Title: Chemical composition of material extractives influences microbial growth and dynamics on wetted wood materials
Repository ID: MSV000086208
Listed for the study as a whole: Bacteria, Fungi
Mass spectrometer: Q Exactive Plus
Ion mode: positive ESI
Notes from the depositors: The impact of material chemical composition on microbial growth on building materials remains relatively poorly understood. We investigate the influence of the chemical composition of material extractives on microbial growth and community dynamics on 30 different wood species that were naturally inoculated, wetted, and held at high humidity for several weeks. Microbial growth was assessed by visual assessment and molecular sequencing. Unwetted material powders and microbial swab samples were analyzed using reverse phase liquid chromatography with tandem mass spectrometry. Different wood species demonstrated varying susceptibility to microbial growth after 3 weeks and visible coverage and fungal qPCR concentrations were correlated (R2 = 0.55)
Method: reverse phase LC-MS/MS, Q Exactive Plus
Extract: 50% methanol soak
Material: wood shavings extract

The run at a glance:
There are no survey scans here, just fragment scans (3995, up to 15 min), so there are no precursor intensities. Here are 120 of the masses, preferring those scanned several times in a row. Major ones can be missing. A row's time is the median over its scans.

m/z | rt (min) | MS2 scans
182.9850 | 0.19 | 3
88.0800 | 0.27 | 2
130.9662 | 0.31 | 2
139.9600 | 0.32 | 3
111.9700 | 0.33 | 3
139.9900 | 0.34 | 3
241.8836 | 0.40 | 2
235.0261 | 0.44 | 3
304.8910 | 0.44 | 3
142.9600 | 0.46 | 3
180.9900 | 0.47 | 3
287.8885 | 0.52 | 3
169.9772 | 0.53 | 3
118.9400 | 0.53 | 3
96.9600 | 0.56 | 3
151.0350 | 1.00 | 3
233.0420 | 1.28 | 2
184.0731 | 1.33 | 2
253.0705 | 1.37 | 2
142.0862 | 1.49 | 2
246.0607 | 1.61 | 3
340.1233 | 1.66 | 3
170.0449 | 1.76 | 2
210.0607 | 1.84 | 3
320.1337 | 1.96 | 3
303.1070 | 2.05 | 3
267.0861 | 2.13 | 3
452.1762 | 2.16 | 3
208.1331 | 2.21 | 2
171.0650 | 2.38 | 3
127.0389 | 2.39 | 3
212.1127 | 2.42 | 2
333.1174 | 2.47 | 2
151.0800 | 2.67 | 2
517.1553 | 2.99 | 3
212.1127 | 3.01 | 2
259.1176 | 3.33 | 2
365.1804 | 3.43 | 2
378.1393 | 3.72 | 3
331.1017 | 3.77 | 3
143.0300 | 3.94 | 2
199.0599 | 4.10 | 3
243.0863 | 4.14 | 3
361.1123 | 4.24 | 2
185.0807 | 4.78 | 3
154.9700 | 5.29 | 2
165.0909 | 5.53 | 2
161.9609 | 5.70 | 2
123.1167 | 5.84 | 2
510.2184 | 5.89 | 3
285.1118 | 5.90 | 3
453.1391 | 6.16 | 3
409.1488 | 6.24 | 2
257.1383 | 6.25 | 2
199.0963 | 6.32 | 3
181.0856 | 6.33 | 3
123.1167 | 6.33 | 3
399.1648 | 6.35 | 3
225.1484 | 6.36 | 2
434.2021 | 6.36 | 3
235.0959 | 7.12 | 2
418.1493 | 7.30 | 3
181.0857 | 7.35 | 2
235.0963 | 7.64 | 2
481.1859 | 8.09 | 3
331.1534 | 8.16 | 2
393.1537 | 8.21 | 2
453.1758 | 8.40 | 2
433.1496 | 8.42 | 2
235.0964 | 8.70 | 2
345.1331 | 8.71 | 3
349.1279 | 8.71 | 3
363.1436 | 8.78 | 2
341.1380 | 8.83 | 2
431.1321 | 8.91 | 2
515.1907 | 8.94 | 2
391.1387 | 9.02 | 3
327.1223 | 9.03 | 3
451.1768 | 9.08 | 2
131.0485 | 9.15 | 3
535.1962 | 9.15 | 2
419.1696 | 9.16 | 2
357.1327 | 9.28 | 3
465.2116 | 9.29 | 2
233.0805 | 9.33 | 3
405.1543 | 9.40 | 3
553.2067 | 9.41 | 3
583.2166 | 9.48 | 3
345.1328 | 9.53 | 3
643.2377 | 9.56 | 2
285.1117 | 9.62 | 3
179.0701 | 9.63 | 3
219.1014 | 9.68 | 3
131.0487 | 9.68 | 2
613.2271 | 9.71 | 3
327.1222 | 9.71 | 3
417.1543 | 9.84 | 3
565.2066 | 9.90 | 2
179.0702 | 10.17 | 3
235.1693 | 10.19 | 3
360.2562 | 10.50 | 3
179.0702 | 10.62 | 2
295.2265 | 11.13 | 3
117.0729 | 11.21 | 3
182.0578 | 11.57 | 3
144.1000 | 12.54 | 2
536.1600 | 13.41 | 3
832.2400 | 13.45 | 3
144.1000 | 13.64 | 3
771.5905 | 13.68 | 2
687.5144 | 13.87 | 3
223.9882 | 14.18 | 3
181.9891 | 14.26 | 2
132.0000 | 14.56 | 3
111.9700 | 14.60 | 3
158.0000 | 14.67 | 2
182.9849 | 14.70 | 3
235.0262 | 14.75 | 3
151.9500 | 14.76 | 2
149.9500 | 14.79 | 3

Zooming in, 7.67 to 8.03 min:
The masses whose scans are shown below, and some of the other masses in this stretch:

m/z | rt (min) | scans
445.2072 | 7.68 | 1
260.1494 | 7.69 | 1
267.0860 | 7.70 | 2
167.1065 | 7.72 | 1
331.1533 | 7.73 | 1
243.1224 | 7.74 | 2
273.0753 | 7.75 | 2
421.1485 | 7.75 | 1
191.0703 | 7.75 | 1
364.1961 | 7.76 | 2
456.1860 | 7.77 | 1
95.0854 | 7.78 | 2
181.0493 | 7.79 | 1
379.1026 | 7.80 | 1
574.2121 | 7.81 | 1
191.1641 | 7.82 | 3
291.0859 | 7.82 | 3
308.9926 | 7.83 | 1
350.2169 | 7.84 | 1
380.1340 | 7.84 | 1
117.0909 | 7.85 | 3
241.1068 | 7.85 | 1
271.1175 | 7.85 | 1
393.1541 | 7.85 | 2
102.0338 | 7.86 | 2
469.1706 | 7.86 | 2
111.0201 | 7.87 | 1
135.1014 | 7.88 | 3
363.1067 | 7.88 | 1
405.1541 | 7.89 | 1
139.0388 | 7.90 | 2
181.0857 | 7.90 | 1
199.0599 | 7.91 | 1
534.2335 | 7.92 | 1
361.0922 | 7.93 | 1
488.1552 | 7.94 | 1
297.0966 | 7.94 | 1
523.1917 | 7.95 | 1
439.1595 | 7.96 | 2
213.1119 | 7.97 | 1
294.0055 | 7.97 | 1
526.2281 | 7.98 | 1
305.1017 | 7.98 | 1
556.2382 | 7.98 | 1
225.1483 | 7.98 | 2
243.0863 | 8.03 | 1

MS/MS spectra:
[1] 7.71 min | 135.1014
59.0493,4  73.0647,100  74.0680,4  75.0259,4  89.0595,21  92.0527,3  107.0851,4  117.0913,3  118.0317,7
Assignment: [M+H]+ of C6H14O3, probably 2-(2-Ethoxyethoxy)ethanol, CCOCCOCCO. (p = 0.80). Class: Organooxygen compounds.
Candidates for C6H14O3 [M+H]+, with the chance of each:
0.80 2-(2-Ethoxyethoxy)ethanol, CCOCCOCCO
0.20 something else
Peak assignments:
89.0595 C4H9O2+ (loss of C2H6O)
73.0647 C4H9O+ (loss of C2H6O2)

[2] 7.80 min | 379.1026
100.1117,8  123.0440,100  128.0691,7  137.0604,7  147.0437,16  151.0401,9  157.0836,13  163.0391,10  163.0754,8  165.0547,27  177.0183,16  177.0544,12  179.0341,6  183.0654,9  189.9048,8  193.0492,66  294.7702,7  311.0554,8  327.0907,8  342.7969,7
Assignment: Ion formula probably C18H19O9+. (p = 0.56).
Peak assignments:
311.0554 C17H11O6+
193.0492 C10H9O4+
183.0654 C9H11O4+
179.0341 C9H7O4+
177.0544 C10H9O3+
177.0183 C9H5O4+
165.0547 C9H9O3+
163.0754 C10H11O2+
163.0391 C9H7O3+
147.0437 C9H7O2+
137.0604 C8H9O2+
123.0440 C7H7O2+

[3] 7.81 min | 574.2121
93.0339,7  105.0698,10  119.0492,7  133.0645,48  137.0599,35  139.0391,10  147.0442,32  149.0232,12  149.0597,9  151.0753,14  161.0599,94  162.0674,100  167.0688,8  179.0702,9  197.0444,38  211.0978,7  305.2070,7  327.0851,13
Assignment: Ion C25H36NO14+, likely [M+NH4]+ of C25H32O14; structure open. (p = 0.97).
Peak assignments:
197.0444 C9H9O5+
179.0702 C10H11O3+
162.0674 C10H10O2+•
161.0599 C10H9O2+
151.0753 C9H11O2+
149.0597 C9H9O2+
149.0232 C8H5O3+
147.0442 C9H7O2+
139.0391 C7H7O3+
137.0599 C8H9O2+
133.0645 C9H9O+
119.0492 C8H7O+
105.0698 C8H9+
93.0339 C6H5O+

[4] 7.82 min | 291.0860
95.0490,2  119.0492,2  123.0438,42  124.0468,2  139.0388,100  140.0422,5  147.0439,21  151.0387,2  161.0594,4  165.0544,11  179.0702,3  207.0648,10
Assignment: epicatechin, C15H14O6, [M+H]+, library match (level 2). SMILES Oc1cc(O)c2c(c1)OC(c1ccc(O)c(O)c1)C(O)C2 Could also be 3`,4,4`,5,7-Pentahydroxyflavan (Oc1cc(O)c2c(c1)OC(c1ccc(O)c(O)c1)CC2O). (Phenylpropanoids and polyketides / Flavonoids).
Peak assignments:
207.0648 C11H11O4+ (loss of C4H4O2)
179.0702 C10H11O3+
165.0544 C9H9O3+
161.0594 C10H9O2+
151.0387 C8H7O3+
147.0439 C9H7O2+
139.0388 C7H7O3+
123.0438 C7H7O2+
119.0492 C8H7O+
95.0490 C6H7O+

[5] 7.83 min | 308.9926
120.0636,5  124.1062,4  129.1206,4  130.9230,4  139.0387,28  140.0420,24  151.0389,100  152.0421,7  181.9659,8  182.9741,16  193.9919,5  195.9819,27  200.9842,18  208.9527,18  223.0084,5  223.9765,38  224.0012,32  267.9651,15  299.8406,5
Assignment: Likely inorganic or metal-containing ion. (p = 0.80)

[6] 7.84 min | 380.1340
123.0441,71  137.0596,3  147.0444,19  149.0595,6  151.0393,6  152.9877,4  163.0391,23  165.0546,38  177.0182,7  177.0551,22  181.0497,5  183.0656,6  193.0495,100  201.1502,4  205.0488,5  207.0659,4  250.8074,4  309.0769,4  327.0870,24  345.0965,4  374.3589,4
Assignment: Ion C18H22NO8+, likely [M+NH4]+ of C18H18O8; structure open. A better scan would help confirm this. (p = 0.86).
Peak assignments:
327.0870 C18H15O6+ (loss of 2 H2O + NH3)
309.0769 C18H13O5+
205.0488 C11H9O4+
193.0495 C10H9O4+
183.0656 C9H11O4+
181.0497 C9H9O4+
177.0551 C10H9O3+
177.0182 C9H5O4+
165.0546 C9H9O3+
163.0391 C9H7O3+
151.0393 C8H7O3+
149.0595 C9H9O2+
147.0444 C9H7O2+
123.0441 C7H7O2+

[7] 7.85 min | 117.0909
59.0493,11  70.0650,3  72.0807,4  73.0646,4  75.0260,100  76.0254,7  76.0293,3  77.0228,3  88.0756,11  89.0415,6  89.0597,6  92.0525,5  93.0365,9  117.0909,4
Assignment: Ion formula probably C6H13O2+. This ion alone may not settle the call. Some main peaks are unassigned, so the spectrum may be mixed.

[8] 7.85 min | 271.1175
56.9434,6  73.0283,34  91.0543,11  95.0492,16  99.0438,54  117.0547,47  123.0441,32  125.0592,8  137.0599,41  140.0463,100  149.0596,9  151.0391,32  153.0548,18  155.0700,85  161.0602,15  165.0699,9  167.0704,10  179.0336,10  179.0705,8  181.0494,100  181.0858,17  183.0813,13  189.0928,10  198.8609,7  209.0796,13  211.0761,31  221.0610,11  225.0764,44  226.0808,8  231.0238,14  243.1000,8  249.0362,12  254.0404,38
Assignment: Ion C13H19O6+, likely [M+H]+ of C13H18O6; structure open. (p = 0.97).
Peak assignments:
225.0764 C11H13O5+ (loss of C2H6O)
209.0796 C11H13O4+ (loss of C2H6O2)
181.0858 C10H13O3+ (loss of C3H6O3)
181.0494 C9H9O4+ (loss of C4H10O2)
179.0705 C10H11O3+ (loss of C3H8O3)
167.0704 C9H11O3+
161.0602 C10H9O2+
155.0700 C8H11O3+
153.0548 C8H9O3+
151.0391 C8H7O3+
149.0596 C9H9O2+
140.0463 C7H8O3+•
137.0599 C8H9O2+
125.0592 C7H9O2+
123.0441 C7H7O2+
117.0547 C5H9O3+
99.0438 C5H7O2+
95.0492 C6H7O+
91.0543 C7H7+
73.0283 C3H5O2+

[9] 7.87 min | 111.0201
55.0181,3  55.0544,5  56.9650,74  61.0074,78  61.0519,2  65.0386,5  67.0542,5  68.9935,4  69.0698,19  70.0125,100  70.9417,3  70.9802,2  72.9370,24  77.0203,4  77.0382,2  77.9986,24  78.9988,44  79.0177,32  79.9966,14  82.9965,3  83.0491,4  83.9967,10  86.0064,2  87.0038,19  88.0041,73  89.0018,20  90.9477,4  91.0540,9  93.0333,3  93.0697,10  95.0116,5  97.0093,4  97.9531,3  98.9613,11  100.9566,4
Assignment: Formula: undetermined. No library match.

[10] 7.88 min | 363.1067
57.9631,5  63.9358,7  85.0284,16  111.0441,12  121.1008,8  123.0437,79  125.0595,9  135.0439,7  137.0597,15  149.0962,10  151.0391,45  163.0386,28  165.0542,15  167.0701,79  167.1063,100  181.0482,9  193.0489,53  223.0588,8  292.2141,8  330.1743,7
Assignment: Elutes with scan 6, and together they fit one molecule, C18H18O8, as [M+NH4]+ there and [M+H]+ here. The ion is then C18H19O8+.
Peak assignments:
223.0588 C11H11O5+
193.0489 C10H9O4+
167.1063 C10H15O2+
167.0701 C9H11O3+
165.0542 C9H9O3+
163.0386 C9H7O3+
151.0391 C8H7O3+
149.0962 C10H13O+
137.0597 C8H9O2+
135.0439 C8H7O2+
125.0595 C7H9O2+
123.0437 C7H7O2+
121.1008 C9H13+
111.0441 C6H7O2+
85.0284 C4H5O2+

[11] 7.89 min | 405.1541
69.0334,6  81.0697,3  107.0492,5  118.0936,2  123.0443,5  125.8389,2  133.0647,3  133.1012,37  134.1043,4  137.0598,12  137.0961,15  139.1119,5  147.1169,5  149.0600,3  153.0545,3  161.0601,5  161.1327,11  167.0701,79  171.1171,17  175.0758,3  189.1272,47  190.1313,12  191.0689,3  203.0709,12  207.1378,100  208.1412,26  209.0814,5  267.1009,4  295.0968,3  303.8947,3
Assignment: Ion formula probably C21H25O8+. (p = 0.57).
Peak assignments:
209.0814 C11H13O4+
207.1378 C13H19O2+
203.0709 C12H11O3+
189.1272 C13H17O+
171.1171 C13H15+
167.0701 C9H11O3+
161.1327 C12H17+
161.0601 C10H9O2+
147.1169 C11H15+
139.1119 C9H15O+
137.0961 C9H13O+
137.0598 C8H9O2+
133.1012 C10H13+
123.0443 C7H7O2+
107.0492 C7H7O+
69.0334 C4H5O+

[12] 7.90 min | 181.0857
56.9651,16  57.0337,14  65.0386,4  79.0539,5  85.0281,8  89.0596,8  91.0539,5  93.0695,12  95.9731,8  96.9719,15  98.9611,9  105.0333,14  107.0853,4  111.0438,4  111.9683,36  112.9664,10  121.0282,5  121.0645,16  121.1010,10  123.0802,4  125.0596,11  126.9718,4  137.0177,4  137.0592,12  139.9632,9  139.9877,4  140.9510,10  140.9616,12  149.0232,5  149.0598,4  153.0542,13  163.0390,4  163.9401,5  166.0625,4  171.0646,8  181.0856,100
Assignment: Composition C10H13O3+; not identified further. (p = 0.93).
Candidates, with the chance of each:
0.07 Guaifenesin, COc1ccccc1OCC(O)CO as [M+H-H2O]+
0.04 Robillafuran, CC=C(C)c1ccc(C(=O)OC)o1 as [M+H]+
0.04 Annularin B, CCCc1oc(=O)cc(OC)c1CO as [M+H-H2O]+
0.85 something else
Peak assignments:
181.0856 C10H13O3+ precursor
166.0625 C9H10O3+•
153.0542 C8H9O3+ (loss of C2H4)
149.0598 C9H9O2+ (loss of CH4O)
137.0592 C8H9O2+ (loss of C2H4O)
125.0596 C7H9O2+ (loss of C3H4O)
123.0802 C8H11O+ (loss of C2H2O2)
121.0645 C8H9O+ (loss of C2H4O2)
121.0282 C7H5O2+ (loss of C3H8O)
111.0438 C6H7O2+ (loss of C4H6O)
107.0853 C8H11+ (loss of C2H2O3)
105.0333 C7H5O+ (loss of C3H8O2)
93.0695 C7H9+ (loss of C3H4O3)
91.0539 C7H7+ (loss of C3H6O3)
89.0596 C4H9O2+ (loss of C6H4O)
85.0281 C4H5O2+ (loss of C6H8O)
79.0539 C6H7+
65.0386 C5H5+
57.0337 C3H5O+

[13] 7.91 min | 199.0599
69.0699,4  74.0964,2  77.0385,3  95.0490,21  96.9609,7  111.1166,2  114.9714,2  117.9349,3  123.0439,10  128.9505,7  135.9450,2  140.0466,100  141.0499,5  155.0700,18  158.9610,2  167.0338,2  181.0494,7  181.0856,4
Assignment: [M+H]+, C9H10O5, COc1cc(C(=O)O)cc(OC)c1O, Syringic acid [level 2]. Class: Benzenoids / Benzene and substituted derivatives.
Peak assignments:
181.0494 C9H9O4+ (loss of H2O)
167.0338 C8H7O4+ (loss of CH4O)
155.0700 C8H11O3+ (loss of CO2)
140.0466 C7H8O3+•
123.0439 C7H7O2+ (loss of C2H4O3)
95.0490 C6H7O+
77.0385 C6H5+ phenyl

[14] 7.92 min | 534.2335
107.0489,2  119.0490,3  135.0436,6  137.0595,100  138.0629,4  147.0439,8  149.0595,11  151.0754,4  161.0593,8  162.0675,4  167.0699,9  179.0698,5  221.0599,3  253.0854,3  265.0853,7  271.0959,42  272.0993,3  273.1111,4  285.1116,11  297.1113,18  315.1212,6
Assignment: Ion C27H36NO10+, likely [M+NH4]+ of C27H32O10; structure open. (p = 0.98). Class: Dibenzylbutane lignans.
Candidates for C27H32O10 [M+NH4]+, with the chance of each:
0.44 COc1cc(C(O)C(CO)Oc2ccc(C(O)C(CO)c3ccc(O)c(OC)c3)cc2OC)ccc1O
0.06 COc1cc(C(O)C(CO)Oc2ccc(C(O)C(CO)Oc3ccccc3OC)cc2OC)ccc1O
0.50 something else
Peak assignments:
315.1212 C18H19O5+
297.1113 C18H17O4+
285.1116 C17H17O4+
273.1111 C16H17O4+
271.0959 C16H15O4+
265.0853 C17H13O3+
179.0698 C10H11O3+
167.0699 C9H11O3+
161.0593 C10H9O2+
149.0595 C9H9O2+
147.0439 C9H7O2+
137.0595 C8H9O2+
135.0436 C8H7O2+

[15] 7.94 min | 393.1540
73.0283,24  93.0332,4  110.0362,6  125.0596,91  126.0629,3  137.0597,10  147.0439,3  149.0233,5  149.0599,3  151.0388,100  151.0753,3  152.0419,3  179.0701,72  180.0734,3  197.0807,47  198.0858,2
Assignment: Composition C20H25O8+; not identified further. (p = 1.00). Class: Organooxygen compounds.
Peak assignments:
197.0807 C10H13O4+
179.0701 C10H11O3+
151.0388 C8H7O3+
149.0233 C8H5O3+
137.0597 C8H9O2+
125.0596 C7H9O2+
93.0332 C6H5O+
73.0283 C3H5O2+

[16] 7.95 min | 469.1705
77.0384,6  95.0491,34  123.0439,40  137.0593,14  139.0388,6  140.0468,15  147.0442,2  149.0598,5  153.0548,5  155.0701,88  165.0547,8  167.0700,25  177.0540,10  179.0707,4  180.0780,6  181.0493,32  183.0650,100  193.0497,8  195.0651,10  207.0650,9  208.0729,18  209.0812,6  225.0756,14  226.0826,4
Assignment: Composition C22H29O11+; not identified further. (p = 0.98).
Peak assignments:
225.0756 C11H13O5+
209.0812 C11H13O4+
208.0729 C11H12O4+•
207.0650 C11H11O4+
195.0651 C10H11O4+
193.0497 C10H9O4+
183.0650 C9H11O4+
181.0493 C9H9O4+
179.0707 C10H11O3+
177.0540 C10H9O3+
167.0700 C9H11O3+
165.0547 C9H9O3+
155.0701 C8H11O3+
153.0548 C8H9O3+
149.0598 C9H9O2+
140.0468 C7H8O3+•
139.0388 C7H7O3+
137.0593 C8H9O2+
123.0439 C7H7O2+
95.0491 C6H7O+
77.0384 C6H5+

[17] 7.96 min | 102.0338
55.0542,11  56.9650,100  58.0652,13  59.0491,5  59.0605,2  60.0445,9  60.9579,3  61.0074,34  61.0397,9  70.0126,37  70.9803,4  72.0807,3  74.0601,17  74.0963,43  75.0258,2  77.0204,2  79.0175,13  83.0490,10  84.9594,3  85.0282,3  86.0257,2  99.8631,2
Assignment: Formula: undetermined. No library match.

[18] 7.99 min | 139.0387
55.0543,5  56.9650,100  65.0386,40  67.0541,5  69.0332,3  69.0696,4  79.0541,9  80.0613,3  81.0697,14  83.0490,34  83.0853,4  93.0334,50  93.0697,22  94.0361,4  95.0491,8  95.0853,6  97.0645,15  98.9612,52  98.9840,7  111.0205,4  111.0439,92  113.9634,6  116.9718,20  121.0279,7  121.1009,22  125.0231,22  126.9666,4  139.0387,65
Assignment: Composition C7H7O3+; not identified further.

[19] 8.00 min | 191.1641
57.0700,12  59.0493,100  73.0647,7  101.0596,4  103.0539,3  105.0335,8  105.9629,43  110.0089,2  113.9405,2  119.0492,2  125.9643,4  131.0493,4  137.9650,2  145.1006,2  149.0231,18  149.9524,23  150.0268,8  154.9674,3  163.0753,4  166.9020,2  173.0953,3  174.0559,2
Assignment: Ion C10H23O3+, likely [M+H]+ of C10H22O3; structure open. (p = 0.91). Class: Organooxygen compounds.
Candidates for C10H22O3 [M+H]+, with the chance of each:
0.20 1-(1-butoxypropan-2-yloxy)propan-2-ol, CCCCOCC(C)OCC(C)O
0.04 2-(2-butoxypropoxy)propan-1-ol, CCCCOC(C)COC(C)CO
0.76 something else
Peak assignments:
73.0647 C4H9O+
59.0493 C3H7O+
57.0700 C4H9+

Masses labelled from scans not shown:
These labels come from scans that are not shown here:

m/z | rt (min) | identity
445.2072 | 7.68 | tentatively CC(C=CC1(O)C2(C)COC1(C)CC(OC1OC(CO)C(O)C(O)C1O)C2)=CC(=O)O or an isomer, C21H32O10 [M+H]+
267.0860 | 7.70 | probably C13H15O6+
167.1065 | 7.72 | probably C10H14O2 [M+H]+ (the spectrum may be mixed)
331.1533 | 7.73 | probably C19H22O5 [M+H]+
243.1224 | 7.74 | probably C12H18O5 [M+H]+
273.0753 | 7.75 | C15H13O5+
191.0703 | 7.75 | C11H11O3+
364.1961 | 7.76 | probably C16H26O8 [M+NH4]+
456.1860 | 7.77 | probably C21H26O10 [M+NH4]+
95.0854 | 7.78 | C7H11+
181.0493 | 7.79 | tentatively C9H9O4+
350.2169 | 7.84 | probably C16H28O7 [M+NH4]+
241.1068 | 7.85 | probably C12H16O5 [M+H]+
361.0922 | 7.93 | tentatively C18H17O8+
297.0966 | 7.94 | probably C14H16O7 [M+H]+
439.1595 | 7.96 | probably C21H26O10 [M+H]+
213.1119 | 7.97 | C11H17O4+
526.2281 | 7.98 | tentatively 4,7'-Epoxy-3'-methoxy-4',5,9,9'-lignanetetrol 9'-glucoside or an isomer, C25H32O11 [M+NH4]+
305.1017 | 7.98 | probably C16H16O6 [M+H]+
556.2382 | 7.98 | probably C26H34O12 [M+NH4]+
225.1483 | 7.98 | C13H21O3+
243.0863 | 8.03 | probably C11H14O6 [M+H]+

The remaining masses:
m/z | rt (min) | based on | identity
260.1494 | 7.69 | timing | probably [M+NH4]+ of the molecule that gives 243.1224 (C12H18O5)
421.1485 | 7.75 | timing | probably [M+H-H2O]+ of the molecule that gives 456.1860 (C21H26O10)
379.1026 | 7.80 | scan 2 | tentatively C18H19O9+
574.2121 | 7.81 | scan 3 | probably C25H32O14 [M+NH4]+
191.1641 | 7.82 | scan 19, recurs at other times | probably C10H22O3 [M+H]+ (perhaps background, or a peak's tail)
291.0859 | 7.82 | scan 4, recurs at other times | putatively epicatechin or an isomer, C15H14O6 [M+H]+ (perhaps background, or a peak's tail)
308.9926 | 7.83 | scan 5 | probably an inorganic or metal-containing ion
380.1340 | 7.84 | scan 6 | probably C18H18O8 [M+NH4]+
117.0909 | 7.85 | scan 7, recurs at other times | tentatively C6H13O2+ (the spectrum may be mixed) (perhaps background, or a peak's tail)
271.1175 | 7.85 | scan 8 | probably C13H18O6 [M+H]+
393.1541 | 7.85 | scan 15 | C20H25O8+
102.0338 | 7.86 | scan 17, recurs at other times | no label (perhaps background, or a peak's tail)
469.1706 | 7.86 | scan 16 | C22H29O11+
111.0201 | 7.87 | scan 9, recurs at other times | no label (perhaps background, or a peak's tail)
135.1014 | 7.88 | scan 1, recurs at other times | likely 2-(2-Ethoxyethoxy)ethanol, C6H14O3 [M+H]+, usually a lab contaminant (perhaps background, or a peak's tail)
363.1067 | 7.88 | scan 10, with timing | probably [M+H]+ of the molecule that gives 380.1340 (C18H18O8)
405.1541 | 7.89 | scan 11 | tentatively C21H25O8+
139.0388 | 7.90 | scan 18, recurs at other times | probably C7H7O3+ (perhaps background, or a peak's tail)
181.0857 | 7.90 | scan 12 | C10H13O3+
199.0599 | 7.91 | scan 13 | putatively Syringic acid, C9H10O5 [M+H]+
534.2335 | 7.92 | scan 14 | probably C27H32O10 [M+NH4]+
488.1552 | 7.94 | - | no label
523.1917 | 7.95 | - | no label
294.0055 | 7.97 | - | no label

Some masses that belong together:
- At 7.74 min, 2 masses probably come from one molecule, C12H18O5: 243.1224 [M+H]+ and 260.1494 [M+NH4]+.
- At 7.77 min, 2 masses probably come from one molecule, C21H26O10: 456.1860 [M+NH4]+ and 421.1485 [M+H-H2O]+.
- At 7.84 min, 2 masses probably come from one molecule, C18H18O8: 380.1340 [M+NH4]+ and 363.1067 [M+H]+.